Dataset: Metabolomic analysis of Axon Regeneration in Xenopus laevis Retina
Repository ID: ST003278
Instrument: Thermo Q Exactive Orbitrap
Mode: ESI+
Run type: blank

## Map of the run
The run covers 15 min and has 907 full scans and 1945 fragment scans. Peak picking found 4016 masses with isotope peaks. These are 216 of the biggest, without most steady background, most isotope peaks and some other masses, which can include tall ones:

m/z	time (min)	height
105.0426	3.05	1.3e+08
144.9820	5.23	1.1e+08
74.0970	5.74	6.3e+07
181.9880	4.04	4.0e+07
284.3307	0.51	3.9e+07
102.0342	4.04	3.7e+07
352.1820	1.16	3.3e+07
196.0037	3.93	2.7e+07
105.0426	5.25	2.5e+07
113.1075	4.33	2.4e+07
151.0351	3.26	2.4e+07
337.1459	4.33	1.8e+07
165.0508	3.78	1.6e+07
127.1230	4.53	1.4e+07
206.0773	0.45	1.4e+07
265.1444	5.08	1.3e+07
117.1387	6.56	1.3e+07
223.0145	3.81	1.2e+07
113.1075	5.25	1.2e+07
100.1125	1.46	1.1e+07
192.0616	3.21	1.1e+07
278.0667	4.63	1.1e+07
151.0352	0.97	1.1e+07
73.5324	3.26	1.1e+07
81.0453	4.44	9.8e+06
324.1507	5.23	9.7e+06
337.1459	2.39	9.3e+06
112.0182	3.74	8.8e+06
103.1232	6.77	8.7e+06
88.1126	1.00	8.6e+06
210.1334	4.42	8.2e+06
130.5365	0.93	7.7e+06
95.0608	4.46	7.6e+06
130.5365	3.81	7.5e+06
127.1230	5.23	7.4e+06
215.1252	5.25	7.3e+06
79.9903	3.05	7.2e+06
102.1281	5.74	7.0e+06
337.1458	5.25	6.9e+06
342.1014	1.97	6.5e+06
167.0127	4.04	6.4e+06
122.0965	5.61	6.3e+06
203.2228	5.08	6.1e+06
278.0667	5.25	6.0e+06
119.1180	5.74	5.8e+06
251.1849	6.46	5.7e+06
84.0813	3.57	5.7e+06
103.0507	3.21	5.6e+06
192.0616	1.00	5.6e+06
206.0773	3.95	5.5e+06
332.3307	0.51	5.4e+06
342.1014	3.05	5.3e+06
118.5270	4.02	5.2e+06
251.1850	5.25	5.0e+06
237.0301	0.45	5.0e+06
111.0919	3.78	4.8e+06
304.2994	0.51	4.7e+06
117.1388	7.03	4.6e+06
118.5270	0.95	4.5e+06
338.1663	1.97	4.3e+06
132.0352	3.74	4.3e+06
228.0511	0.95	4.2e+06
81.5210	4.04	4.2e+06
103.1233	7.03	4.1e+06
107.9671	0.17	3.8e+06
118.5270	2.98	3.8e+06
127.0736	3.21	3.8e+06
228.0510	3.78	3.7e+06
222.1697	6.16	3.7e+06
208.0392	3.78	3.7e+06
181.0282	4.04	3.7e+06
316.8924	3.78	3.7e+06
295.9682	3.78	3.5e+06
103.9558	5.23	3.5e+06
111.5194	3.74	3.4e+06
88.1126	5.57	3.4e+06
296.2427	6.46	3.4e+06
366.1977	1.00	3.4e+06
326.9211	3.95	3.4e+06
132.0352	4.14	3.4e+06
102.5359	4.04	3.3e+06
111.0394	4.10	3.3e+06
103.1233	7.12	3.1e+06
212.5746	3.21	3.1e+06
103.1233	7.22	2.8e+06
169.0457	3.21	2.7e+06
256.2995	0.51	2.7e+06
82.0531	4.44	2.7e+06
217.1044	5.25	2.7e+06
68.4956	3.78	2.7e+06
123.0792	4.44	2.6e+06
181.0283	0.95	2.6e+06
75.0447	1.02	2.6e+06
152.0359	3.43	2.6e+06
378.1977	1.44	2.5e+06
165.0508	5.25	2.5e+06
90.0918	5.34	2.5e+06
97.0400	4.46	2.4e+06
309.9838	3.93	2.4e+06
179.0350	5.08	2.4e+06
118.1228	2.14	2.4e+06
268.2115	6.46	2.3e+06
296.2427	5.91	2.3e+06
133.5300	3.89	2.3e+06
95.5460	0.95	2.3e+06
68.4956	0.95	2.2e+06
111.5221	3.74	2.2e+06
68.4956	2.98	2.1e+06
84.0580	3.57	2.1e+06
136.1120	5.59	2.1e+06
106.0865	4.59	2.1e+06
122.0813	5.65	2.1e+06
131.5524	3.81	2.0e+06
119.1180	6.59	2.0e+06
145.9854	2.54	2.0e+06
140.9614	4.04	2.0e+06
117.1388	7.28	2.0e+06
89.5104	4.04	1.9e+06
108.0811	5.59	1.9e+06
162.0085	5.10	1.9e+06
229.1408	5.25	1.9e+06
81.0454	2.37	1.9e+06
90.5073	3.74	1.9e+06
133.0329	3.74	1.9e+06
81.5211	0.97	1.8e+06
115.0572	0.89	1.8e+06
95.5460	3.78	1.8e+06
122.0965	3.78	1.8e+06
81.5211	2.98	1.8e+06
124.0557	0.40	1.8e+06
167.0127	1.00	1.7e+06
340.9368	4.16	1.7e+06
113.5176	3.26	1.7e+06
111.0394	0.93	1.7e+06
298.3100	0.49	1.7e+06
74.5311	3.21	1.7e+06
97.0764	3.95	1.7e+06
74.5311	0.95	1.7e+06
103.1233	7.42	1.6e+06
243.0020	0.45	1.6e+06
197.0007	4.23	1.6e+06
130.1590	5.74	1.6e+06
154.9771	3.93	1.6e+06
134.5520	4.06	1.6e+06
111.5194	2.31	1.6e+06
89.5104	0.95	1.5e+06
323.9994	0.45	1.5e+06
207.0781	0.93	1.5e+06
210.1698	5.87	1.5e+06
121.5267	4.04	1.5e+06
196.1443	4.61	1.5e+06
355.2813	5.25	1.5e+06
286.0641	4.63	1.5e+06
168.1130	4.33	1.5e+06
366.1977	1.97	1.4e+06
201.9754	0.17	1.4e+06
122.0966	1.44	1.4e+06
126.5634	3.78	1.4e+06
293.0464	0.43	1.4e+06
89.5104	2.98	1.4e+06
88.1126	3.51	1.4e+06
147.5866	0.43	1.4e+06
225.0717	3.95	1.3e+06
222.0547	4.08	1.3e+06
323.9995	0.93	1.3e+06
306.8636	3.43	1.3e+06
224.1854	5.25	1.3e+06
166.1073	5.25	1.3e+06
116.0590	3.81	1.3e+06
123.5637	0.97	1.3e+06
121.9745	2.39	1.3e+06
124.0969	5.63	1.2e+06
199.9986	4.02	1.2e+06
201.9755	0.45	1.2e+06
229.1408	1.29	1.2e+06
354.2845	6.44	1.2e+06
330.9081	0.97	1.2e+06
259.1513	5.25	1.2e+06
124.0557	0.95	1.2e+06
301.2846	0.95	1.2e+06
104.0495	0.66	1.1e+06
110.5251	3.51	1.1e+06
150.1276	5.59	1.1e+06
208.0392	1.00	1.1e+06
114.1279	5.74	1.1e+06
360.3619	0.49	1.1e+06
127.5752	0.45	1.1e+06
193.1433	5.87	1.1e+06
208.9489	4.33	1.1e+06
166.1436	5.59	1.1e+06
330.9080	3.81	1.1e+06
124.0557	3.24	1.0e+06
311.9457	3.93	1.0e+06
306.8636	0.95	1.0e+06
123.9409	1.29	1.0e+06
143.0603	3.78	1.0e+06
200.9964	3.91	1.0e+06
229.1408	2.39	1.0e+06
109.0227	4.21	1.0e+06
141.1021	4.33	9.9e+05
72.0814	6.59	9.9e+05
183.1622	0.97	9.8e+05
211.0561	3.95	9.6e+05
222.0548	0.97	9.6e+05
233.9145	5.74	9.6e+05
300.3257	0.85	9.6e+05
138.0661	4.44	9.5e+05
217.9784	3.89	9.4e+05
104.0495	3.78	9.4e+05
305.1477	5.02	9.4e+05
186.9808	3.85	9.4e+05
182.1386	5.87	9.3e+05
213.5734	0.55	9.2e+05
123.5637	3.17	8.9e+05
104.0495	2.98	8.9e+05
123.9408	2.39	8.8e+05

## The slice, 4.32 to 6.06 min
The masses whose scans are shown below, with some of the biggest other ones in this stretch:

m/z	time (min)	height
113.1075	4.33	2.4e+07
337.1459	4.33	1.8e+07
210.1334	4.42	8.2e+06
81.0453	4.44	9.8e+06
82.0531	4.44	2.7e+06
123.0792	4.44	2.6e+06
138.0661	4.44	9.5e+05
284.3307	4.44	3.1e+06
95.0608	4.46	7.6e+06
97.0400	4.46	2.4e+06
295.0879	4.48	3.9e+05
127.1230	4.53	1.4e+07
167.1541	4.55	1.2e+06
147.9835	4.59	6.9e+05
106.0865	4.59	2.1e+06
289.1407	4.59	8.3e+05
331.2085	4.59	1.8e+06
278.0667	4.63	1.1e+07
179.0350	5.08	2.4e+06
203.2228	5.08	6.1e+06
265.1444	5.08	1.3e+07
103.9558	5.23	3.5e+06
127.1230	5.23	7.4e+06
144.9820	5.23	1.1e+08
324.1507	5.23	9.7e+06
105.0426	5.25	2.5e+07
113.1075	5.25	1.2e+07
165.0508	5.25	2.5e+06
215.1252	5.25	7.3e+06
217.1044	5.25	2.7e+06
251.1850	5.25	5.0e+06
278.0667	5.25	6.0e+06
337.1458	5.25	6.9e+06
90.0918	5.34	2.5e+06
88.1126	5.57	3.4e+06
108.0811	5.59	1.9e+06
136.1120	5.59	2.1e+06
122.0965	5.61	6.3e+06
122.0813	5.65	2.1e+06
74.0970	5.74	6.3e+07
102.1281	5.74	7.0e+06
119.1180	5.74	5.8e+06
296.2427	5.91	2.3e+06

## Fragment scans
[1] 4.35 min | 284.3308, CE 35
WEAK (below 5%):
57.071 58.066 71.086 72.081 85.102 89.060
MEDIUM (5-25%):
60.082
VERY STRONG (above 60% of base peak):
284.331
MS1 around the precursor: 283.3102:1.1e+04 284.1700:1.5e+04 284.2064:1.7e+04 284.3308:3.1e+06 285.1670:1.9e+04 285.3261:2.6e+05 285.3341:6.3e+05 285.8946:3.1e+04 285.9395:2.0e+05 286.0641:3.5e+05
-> Likely formula C19H42N ([M]+, ion C19H42N+). (p = 1.00). Likely class: Organonitrogen compounds.
Chance of each structure for C19H42N [M]+: cetrimonium, CCCCCCCCCCCCCCCC[N+](C)(C)C 0.14 | none of these 0.86
Peak assignments: 284.331: C19H42N+ (precursor) | 85.102: C6H13+ (C13H29N lost) | 72.081: C4H10N+ | 71.086: C5H11+ | 60.082: C3H10N+ | 58.066: C3H8N+ | 57.071: C4H9+

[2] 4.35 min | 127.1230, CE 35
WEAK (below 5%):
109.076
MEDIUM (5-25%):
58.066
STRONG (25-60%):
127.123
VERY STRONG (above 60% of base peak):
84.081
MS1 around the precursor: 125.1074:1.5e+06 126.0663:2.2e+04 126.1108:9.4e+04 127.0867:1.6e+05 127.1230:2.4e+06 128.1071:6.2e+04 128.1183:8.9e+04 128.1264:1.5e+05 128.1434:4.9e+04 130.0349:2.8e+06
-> Composition C7H15N2+; not identified further. (p = 0.99).
Peak assignments: 127.123: C7H15N2+ (precursor) | 84.081: C5H10N+ (C2H5N lost) | 58.066: C3H8N+ (C4H7N lost)

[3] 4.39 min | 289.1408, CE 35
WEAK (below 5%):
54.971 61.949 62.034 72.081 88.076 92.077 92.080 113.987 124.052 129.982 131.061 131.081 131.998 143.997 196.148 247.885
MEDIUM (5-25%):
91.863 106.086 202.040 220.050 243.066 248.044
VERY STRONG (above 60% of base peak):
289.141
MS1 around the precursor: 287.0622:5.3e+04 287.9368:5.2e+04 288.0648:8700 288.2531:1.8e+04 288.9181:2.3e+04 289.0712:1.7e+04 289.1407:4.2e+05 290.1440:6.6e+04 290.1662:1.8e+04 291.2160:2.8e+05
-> Composition C12H26KO5+; not identified further. Another ion of the same compound would help confirm this.

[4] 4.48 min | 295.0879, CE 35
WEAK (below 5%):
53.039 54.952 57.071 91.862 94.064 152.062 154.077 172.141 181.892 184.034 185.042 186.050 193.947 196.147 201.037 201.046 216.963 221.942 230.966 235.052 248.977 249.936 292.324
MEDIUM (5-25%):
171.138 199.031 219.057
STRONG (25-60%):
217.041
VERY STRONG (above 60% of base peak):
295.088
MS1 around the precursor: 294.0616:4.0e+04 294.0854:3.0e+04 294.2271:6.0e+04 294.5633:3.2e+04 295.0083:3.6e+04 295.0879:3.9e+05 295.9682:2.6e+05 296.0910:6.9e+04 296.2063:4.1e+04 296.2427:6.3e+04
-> Losses from the precursor: C6H6 to 217.041.

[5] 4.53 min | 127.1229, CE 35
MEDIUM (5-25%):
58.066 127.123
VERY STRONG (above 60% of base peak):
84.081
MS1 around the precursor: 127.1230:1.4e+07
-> Composition C7H15N2+; not identified further. (p = 1.00).
Peak assignments: 127.123: C7H15N2+ (precursor) | 84.081: C5H10N+ (C2H5N lost) | 58.066: C3H8N+ (C4H7N lost)

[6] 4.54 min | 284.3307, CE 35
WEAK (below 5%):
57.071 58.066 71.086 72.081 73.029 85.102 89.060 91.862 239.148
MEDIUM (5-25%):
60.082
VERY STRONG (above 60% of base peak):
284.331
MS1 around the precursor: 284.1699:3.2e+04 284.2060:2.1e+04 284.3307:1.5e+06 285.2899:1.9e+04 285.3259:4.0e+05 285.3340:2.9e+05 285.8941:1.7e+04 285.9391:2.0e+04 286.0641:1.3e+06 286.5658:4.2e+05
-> Likely formula C19H42N ([M]+, ion C19H42N+). (p = 0.99). Likely class: Organonitrogen compounds.
Chance of each structure for C19H42N [M]+: cetrimonium, CCCCCCCCCCCCCCCC[N+](C)(C)C 0.14 | none of these 0.86
Peak assignments: 284.331: C19H42N+ (precursor) | 85.102: C6H13+ (C13H29N lost) | 72.081: C4H10N+ | 71.086: C5H11+ | 60.082: C3H10N+ | 58.066: C3H8N+ | 57.071: C4H9+

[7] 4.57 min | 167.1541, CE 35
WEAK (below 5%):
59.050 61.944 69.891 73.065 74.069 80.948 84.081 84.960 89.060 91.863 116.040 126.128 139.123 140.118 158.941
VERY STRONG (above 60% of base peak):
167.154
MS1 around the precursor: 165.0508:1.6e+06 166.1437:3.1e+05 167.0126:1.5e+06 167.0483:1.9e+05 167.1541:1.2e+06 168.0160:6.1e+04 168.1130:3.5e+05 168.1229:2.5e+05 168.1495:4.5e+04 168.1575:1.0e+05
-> Losses from the precursor: C2H4 to 139.123. Low-mass fragments fit 126.128 C8H16N+, 84.081 C5H10N+. Often a marker: 84.081 (lysine or pipecolate immonium); isomers are possible. The spectrum may be mixed.

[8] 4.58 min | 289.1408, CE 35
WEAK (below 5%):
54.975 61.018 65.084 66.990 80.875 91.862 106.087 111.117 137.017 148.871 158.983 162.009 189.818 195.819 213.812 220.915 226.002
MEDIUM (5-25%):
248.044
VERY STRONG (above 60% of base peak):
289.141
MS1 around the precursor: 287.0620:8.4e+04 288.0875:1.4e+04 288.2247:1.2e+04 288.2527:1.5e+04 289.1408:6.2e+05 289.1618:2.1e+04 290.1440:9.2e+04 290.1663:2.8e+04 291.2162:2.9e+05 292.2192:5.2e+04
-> Composition C12H26KO5+; not identified further. Another ion of the same compound would help confirm this.

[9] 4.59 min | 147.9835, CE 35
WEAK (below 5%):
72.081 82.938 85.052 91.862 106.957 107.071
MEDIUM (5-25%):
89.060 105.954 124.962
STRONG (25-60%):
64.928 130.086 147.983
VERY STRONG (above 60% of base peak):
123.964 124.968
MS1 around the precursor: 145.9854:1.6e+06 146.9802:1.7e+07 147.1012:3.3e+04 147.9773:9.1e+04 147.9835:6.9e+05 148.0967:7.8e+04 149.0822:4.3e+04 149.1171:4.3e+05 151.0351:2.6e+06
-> Reads as inorganic or metal-containing ion. (p = 0.80)

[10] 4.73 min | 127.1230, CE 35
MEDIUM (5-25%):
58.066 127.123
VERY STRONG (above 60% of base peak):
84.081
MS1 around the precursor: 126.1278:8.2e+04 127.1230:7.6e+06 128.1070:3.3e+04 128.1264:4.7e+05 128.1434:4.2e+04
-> Composition C7H15N2+; not identified further. (p = 1.00).
Peak assignments: 127.123: C7H15N2+ (precursor) | 84.081: C5H10N+ (C2H5N lost) | 58.066: C3H8N+ (C4H7N lost)

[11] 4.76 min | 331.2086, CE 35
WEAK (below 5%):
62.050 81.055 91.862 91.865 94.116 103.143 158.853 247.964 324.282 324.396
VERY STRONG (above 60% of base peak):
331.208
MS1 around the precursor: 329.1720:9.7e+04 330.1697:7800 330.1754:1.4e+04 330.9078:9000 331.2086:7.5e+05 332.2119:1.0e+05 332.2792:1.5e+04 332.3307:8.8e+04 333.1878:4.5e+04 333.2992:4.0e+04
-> Composition C15H32NaO6+; not identified further. Another ion of the same compound would help confirm this.

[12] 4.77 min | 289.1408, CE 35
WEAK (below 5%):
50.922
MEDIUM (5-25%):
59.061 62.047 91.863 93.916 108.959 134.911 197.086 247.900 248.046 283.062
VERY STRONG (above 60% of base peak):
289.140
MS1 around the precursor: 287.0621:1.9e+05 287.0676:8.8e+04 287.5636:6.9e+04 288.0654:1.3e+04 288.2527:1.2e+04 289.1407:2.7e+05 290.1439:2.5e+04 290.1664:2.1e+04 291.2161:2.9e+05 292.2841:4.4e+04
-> Composition C12H26KO5+; not identified further. Another ion of the same compound would help confirm this.

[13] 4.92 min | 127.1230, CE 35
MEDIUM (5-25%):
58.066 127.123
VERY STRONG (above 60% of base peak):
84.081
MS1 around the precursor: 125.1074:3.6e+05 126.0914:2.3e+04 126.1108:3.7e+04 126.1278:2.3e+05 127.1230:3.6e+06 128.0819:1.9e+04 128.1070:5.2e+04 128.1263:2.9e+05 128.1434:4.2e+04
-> Composition C7H15N2+; not identified further. (p = 1.00).
Peak assignments: 127.123: C7H15N2+ (precursor) | 84.081: C5H10N+ (C2H5N lost) | 58.066: C3H8N+ (C4H7N lost)

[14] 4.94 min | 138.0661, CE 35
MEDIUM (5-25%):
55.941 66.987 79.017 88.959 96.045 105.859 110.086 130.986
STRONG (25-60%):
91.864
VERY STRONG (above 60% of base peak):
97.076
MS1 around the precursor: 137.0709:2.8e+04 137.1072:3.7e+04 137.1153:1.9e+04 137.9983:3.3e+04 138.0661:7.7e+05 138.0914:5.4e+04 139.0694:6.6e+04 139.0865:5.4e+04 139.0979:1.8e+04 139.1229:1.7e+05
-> Low-mass fragments fit 96.045 C5H6NO+.

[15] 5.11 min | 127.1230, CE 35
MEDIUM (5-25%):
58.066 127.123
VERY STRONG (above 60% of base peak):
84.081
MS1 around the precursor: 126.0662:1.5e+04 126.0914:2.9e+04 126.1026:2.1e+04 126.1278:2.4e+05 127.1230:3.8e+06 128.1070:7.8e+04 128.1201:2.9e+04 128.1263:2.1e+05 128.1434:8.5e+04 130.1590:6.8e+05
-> Composition C7H15N2+; not identified further. (p = 1.00).
Peak assignments: 127.123: C7H15N2+ (precursor) | 84.081: C5H10N+ (C2H5N lost) | 58.066: C3H8N+ (C4H7N lost)

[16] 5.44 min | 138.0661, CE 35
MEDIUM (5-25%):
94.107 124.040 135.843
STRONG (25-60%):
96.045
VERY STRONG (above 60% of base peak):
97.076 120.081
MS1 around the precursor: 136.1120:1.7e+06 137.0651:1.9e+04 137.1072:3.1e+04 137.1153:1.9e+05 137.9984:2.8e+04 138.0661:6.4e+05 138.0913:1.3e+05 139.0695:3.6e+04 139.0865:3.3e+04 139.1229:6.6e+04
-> Low-mass fragments fit 96.045 C5H6NO+.

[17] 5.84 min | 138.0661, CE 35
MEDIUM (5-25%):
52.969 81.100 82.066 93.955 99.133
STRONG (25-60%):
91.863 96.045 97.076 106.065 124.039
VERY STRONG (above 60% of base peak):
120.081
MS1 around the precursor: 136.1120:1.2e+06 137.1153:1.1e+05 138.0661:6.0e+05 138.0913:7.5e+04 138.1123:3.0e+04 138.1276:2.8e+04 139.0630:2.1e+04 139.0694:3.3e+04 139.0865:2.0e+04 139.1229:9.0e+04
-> Low-mass fragments fit 96.045 C5H6NO+.

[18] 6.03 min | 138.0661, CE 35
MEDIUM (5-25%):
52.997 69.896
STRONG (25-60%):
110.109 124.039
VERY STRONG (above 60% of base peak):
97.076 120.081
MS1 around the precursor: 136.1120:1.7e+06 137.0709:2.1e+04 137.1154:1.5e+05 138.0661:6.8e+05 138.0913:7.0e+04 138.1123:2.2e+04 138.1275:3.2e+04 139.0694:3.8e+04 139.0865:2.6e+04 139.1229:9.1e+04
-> No confident match or formula.

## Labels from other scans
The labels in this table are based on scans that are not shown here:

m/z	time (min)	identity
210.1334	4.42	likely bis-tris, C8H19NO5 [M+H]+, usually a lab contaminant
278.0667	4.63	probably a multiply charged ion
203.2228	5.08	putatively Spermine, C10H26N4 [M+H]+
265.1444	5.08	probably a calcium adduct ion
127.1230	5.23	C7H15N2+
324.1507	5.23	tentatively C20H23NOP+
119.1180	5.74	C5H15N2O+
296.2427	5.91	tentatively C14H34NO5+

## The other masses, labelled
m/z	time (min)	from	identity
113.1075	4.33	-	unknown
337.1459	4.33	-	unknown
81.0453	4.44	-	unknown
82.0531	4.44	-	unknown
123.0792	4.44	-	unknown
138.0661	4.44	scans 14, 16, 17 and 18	unknown
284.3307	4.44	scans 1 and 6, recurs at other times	probably C19H42N [M]+ (perhaps background, or a peak's tail)
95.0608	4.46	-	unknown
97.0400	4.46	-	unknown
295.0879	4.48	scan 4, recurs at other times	unknown (perhaps background, or a peak's tail)
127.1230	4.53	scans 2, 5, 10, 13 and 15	C7H15N2+
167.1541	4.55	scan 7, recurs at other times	unknown (perhaps background, or a peak's tail)
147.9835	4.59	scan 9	probably an inorganic or metal-containing ion
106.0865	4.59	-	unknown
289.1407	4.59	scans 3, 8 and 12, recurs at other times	probably C12H26KO5+ (perhaps background, or a peak's tail)
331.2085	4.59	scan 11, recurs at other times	probably C15H32NaO6+ (perhaps background, or a peak's tail)
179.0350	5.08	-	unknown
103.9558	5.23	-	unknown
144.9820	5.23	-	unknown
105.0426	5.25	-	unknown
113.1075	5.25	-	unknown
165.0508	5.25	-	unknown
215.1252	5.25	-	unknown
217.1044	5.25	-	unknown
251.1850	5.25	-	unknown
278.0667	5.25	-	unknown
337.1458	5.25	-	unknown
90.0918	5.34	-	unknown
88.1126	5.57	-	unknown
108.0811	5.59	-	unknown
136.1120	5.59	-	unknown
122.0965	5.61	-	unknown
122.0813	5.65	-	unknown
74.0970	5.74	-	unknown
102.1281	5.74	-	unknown